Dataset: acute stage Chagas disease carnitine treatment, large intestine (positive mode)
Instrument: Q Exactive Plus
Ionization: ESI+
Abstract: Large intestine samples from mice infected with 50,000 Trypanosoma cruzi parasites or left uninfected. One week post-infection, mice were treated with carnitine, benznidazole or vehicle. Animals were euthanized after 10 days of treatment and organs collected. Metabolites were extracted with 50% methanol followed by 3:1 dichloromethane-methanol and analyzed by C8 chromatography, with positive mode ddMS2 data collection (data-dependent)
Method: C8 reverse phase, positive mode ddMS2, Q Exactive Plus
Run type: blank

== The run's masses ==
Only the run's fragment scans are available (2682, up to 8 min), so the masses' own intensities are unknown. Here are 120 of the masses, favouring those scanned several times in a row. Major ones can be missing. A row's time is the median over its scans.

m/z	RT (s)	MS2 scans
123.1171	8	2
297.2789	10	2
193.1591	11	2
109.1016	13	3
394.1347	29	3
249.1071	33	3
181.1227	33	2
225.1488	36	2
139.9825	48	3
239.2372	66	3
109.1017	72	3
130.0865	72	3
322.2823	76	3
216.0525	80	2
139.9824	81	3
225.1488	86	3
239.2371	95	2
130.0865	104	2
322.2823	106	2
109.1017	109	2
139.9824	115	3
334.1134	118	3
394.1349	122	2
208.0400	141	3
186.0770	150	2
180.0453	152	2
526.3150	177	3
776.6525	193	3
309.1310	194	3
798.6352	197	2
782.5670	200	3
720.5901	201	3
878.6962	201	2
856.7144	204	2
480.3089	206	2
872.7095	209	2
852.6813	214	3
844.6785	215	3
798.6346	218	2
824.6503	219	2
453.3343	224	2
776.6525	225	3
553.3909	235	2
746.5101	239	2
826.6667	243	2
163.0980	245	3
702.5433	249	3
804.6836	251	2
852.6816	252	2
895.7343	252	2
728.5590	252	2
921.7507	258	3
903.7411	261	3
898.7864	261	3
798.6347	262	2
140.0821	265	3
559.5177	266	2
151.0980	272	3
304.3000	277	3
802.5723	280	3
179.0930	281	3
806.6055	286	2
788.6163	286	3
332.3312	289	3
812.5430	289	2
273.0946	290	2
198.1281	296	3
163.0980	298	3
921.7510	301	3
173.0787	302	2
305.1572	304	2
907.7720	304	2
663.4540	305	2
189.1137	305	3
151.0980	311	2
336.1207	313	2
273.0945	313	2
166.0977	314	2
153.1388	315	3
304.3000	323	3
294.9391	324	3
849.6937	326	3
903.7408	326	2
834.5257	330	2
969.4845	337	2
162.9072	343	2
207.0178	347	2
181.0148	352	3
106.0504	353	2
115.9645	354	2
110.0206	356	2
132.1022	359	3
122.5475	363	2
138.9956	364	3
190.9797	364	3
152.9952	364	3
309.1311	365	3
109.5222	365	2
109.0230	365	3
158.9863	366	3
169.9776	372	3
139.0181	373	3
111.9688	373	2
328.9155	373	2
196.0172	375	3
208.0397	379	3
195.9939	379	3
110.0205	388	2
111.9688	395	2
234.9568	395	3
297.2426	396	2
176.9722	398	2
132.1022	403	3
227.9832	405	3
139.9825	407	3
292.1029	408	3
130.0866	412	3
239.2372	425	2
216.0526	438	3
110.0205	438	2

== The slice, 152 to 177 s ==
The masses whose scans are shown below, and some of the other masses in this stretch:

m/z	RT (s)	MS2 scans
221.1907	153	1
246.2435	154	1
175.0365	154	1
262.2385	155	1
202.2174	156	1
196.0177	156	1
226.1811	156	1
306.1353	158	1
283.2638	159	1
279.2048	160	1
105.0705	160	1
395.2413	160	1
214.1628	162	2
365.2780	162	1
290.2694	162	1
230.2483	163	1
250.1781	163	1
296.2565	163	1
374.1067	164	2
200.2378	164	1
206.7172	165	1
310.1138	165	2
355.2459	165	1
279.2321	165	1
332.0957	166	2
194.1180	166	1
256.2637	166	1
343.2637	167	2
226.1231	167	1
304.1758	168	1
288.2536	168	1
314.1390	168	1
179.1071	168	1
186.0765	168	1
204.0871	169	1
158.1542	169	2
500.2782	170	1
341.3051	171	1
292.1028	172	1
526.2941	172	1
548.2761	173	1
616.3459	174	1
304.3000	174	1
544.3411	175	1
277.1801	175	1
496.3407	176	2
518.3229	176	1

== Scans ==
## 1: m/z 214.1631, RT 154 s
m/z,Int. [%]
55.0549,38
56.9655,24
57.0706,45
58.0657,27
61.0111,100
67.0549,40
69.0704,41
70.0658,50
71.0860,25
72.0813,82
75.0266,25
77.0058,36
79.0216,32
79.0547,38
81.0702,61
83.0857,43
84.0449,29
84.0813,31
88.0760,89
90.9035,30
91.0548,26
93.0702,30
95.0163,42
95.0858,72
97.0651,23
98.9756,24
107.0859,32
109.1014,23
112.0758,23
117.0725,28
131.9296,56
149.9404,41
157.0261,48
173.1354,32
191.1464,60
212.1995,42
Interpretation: Tentative composition C12H24NS+. This scan alone may not settle the call. Estimated probability 0.77.

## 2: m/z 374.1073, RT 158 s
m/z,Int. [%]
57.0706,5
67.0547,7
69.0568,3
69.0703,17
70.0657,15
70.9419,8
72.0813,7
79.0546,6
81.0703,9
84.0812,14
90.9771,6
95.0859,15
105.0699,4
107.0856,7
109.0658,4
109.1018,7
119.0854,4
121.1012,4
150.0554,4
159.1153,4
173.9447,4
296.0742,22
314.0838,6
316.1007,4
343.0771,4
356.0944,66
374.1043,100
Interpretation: Fragments with one fitting formula: 95.0859 C7H11+, 84.0812 C5H10N+, 81.0703 C6H9+, 70.0657 C4H8N+, 69.0703 C5H9+.

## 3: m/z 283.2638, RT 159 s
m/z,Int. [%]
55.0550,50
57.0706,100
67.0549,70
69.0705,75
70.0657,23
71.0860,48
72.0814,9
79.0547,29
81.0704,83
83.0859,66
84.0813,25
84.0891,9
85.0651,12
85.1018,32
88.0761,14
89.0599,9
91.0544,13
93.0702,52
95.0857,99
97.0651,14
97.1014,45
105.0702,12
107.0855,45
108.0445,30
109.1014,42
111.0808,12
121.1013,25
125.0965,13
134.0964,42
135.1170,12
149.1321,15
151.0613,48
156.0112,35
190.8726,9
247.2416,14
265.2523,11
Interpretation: Fragments with one fitting formula: 95.0857 C7H11+, 83.0859 C6H11+, 81.0704 C6H9+, 69.0705 C5H9+, 67.0549 C5H7+.

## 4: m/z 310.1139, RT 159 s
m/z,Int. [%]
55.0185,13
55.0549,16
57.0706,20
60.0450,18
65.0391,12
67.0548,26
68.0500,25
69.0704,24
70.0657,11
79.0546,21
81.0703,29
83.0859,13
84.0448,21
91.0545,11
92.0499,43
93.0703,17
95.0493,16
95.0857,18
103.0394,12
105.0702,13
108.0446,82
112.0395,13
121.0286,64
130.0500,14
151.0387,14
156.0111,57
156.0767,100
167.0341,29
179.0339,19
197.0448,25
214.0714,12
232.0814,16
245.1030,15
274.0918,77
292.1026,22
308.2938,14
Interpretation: Ion formula C11H20NO9+; adduct and structure open. Estimated probability 1.00.

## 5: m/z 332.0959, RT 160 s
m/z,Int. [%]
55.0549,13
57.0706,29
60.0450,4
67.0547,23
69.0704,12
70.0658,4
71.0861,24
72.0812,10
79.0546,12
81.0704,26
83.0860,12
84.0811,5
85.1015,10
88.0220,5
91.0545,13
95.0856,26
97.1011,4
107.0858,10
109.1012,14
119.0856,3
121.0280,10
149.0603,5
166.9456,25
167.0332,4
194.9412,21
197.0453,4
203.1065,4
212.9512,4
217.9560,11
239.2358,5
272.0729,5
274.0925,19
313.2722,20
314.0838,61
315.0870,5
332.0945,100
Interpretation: Ion formula C11H19NNaO9+; adduct and structure open. Estimated probability 0.90.
Possible structures for C11H19NO9 [M+Na]+ (probability): N-acetylneuraminate, CC(=O)NC1C(O)CC(O)(C(=O)O)OC1C(O)C(O)CO 24%; Aceneuramic acid, CC(=O)NC(C(O)CC(=O)C(=O)O)C(O)C(O)C(O)CO 12%; CC(=O)NC1C(O)CC(O)(C(=O)O)OC(C(O)CO)C1O 6%; CC(=O)NC(O)(CC(=O)C(=O)O)CC(O)C(O)C(O)CO 6%; none of these 52%

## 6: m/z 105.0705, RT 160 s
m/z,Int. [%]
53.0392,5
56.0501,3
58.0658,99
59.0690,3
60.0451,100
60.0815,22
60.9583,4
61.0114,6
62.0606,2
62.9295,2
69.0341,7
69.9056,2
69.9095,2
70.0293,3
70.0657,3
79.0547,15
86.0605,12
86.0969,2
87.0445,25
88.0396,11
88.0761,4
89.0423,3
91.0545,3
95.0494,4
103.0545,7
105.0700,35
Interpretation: Fragments with one fitting formula: 103.0545 C8H7+, 79.0547 C6H7+.

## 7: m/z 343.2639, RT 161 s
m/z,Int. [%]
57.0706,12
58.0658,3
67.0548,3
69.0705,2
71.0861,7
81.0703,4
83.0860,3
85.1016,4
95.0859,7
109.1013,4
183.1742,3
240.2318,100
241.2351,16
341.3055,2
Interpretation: Tentative composition C23H35O2+. This scan alone may not settle the call. Much of the strong signal is not assigned to this ion.

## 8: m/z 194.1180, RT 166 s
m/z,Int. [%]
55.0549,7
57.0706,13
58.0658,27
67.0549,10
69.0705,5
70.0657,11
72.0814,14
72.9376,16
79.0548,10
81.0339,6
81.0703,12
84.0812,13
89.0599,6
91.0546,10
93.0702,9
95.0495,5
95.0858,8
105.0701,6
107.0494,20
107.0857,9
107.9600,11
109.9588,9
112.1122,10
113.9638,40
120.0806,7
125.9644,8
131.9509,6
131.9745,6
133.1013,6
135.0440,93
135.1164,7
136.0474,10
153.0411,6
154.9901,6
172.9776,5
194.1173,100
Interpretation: Tentative composition C11H16NO2+. Estimated probability 0.81.

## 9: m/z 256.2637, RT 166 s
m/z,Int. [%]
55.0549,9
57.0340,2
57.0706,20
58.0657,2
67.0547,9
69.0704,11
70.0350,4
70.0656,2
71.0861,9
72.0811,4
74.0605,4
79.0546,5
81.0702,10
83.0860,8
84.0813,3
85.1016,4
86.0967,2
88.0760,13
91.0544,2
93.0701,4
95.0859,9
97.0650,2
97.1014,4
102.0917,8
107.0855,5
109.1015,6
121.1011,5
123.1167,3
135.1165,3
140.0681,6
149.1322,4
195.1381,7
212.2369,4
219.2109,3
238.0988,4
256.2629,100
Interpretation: [M+H]+ of C16H33NO; a weak lead is Palmitamide, CCCCCCCCCCCCCCCC(N)=O or something close to it. Estimated probability 0.58.
Possible structures (probability): Palmitamide, CCCCCCCCCCCCCCCC(N)=O as [M+H]+ 29%; hexadec-11-en-2-one, CCCCC=CCCCCCCCCC(C)=O as [M+NH4]+ 4%; none of these 67%

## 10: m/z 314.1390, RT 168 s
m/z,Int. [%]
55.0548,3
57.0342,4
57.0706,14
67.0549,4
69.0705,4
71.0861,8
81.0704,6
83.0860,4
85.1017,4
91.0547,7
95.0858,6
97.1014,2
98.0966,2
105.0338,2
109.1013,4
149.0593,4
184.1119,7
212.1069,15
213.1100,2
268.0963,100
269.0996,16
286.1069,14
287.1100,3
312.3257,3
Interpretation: Tentatively Coumarin 314, CCOC(=O)c1cc2cc3c4c(c2oc1=O)CCCN4CCC3 (C18H19NO4, [M+H]+).

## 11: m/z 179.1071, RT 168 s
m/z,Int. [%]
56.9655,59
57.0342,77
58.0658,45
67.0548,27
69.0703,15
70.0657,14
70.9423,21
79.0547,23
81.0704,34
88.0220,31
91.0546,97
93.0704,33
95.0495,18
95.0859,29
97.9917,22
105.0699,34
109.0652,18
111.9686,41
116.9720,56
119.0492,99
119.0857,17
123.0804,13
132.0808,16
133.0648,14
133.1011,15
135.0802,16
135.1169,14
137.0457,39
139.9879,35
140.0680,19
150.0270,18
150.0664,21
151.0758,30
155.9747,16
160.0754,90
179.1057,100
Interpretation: Mass differences fit C2H4 to 151.0758, CO2 to 135.1169, CH2O2 to 133.1011, C2H4O2 to 119.0857. Fragments with one fitting formula: 151.0758 C9H11O2+, 105.0699 C8H9+, 93.0704 C7H9+, 91.0546 C7H7+, 81.0704 C6H9+.

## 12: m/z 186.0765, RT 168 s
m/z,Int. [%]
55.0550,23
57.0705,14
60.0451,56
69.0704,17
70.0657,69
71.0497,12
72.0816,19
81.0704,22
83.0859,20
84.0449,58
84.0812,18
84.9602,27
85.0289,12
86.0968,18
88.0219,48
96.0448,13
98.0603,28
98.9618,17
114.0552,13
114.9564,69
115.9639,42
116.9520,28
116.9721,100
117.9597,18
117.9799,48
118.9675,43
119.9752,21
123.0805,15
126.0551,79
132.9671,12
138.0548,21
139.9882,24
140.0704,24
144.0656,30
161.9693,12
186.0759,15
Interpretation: Likely formula C8H11NO4 ([M+H]+, ion C8H12NO4+). Estimated probability 0.73.

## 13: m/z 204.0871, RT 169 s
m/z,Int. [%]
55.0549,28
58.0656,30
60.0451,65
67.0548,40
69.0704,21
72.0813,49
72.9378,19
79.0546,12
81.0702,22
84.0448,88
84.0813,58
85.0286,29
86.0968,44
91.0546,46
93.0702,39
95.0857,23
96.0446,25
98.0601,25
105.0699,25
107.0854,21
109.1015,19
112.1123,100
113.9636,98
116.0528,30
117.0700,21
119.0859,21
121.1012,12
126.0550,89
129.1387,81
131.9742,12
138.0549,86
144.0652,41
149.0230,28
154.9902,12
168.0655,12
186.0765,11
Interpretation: Tentative composition C8H14NO5+. Estimated probability 0.71.
Possible structures for C8H15NO6 [M+H-H2O]+ (probability): N-acetylglucosamine, CC(=O)NC1C(O)OC(CO)C(O)C1O 17%; none of these 83%

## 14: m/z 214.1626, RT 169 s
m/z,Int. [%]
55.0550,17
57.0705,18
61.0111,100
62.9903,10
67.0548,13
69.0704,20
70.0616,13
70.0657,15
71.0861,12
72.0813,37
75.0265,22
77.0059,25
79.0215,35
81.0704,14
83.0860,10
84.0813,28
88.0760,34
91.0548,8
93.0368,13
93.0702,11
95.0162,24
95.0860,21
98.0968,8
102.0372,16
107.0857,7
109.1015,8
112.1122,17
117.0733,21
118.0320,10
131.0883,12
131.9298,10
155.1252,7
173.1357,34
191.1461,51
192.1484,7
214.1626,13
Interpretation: Tentative composition C12H24NS+. This spectrum alone may not be enough to confirm it. Estimated probability 0.67.

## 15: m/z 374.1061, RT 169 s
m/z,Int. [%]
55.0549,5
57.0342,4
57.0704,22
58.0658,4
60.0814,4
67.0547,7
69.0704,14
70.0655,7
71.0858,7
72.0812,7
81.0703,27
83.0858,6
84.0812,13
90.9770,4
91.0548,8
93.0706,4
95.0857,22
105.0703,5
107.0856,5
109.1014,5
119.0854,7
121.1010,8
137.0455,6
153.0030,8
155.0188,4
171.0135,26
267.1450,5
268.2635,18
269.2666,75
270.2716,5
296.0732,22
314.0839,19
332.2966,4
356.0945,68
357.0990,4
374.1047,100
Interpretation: Ion formula C13H21NNaO10+; adduct and structure open. This scan alone may not settle the call.

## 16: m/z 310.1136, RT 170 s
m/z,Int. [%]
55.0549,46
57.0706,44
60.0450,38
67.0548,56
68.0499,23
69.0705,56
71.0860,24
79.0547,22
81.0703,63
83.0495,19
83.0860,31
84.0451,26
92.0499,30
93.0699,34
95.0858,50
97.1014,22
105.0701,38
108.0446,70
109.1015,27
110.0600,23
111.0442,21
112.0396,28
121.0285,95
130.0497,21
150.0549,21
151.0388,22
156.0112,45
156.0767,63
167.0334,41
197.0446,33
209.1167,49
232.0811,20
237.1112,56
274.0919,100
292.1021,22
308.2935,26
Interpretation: [M+H]+ of C11H19NO9; a weak lead is N-acetylneuraminate, CC(=O)NC1C(O)CC(O)(C(=O)O)OC1C(O)C(O)CO or something close to it. Estimated probability 0.59.
Possible structures for C11H19NO9 [M+H]+ (probability): N-acetylneuraminate, CC(=O)NC1C(O)CC(O)(C(=O)O)OC1C(O)C(O)CO 21%; Aceneuramic acid, CC(=O)NC(C(O)CC(=O)C(=O)O)C(O)C(O)C(O)CO 14%; CC(=O)NC1C(O)CC(O)(OC=O)OC1C(O)C(O)CO 6%; CC(=O)NC(C(O)C(O)CO)C1OC(O)(C(=O)O)CC1O 6%; CC(=O)NC1C(C(=O)O)OC(C(O)C(O)CO)C(O)C1O 5%; none of these 48%

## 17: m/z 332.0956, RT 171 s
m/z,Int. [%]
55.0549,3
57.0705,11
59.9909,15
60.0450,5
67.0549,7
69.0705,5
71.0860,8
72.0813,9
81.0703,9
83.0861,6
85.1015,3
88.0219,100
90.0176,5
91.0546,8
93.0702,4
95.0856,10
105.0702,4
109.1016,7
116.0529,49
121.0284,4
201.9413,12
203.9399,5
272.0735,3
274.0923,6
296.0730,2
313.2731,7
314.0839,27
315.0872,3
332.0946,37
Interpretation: Likely formula C11H19NO9 ([M+Na]+, ion C11H19NNaO9+). Much of the strong signal is not assigned to this ion.

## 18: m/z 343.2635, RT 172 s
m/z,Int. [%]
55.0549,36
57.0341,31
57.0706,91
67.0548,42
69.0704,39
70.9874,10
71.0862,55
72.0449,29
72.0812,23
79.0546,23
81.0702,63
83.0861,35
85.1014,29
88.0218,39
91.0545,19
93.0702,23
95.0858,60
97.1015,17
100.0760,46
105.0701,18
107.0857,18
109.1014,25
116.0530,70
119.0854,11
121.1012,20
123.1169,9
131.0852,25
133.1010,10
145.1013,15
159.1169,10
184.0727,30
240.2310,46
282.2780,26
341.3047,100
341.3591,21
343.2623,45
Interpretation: Fragments with one fitting formula: 100.0760 C5H10NO+, 95.0858 C7H11+, 81.0702 C6H9+, 71.0862 C5H11+, 67.0548 C5H7+.

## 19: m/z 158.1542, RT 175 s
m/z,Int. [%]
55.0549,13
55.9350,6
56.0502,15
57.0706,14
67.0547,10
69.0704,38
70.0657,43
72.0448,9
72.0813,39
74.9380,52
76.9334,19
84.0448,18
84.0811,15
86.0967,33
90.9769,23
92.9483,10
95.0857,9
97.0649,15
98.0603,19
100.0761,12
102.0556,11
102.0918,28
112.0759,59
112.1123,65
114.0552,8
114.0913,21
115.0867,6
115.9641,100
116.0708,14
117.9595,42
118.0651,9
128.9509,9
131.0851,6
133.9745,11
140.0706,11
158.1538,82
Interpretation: Likely formula C9H19NO ([M+H]+, ion C9H20NO+).

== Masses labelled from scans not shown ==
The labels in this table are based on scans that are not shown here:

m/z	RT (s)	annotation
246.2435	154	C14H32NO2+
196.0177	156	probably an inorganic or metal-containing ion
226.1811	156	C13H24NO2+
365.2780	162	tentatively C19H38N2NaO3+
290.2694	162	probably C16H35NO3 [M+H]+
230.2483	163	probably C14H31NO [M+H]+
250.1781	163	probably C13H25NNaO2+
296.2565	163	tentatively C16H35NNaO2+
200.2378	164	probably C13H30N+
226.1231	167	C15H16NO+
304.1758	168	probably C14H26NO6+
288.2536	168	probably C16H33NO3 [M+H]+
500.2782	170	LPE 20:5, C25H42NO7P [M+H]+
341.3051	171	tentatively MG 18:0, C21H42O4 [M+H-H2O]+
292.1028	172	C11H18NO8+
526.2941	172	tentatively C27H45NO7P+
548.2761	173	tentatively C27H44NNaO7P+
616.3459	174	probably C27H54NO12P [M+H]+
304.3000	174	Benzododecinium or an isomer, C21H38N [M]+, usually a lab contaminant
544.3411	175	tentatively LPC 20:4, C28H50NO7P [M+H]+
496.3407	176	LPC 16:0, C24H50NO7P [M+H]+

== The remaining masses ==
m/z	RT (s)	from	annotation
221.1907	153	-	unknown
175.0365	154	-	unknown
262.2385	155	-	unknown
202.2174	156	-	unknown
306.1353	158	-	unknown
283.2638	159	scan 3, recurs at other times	unknown (perhaps background, or a peak's tail)
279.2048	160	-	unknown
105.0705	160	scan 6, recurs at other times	unknown (perhaps background, or a peak's tail)
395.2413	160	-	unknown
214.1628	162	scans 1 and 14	tentatively C12H24NS+
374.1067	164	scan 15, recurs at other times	probably C13H21NNaO10+ (perhaps background, or a peak's tail)
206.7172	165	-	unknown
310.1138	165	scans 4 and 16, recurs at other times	tentatively N-acetylneuraminate or an isomer, C11H19NO9 [M+H]+ (perhaps background, or a peak's tail)
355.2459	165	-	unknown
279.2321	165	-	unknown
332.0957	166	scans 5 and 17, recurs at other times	probably C11H19NO9 [M+Na]+ (the spectrum may be mixed) (perhaps background, or a peak's tail)
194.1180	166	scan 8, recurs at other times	tentatively C11H16NO2+ (perhaps background, or a peak's tail)
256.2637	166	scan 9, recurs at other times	tentatively Palmitamide or an isomer, C16H33NO [M+H]+, usually a lab contaminant (perhaps background, or a peak's tail)
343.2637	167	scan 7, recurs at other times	tentatively C23H35O2+ (the spectrum may be mixed) (perhaps background, or a peak's tail)
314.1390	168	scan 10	tentatively Coumarin 314, C18H19NO4 [M+H]+, usually a lab contaminant
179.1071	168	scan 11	unknown
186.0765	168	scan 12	probably C8H11NO4 [M+H]+
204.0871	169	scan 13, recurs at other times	tentatively C8H14NO5+ (perhaps background, or a peak's tail)
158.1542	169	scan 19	probably C9H19NO [M+H]+
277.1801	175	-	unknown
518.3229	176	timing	probably [M+Na]+ of the molecule that gives 496.3407 (LPC 16:0)

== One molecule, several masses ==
- At 176 s, 2 masses probably come from one molecule, LPC 16:0 (C24H50NO7P): 496.3407 [M+H]+ and 518.3229 [M+Na]+.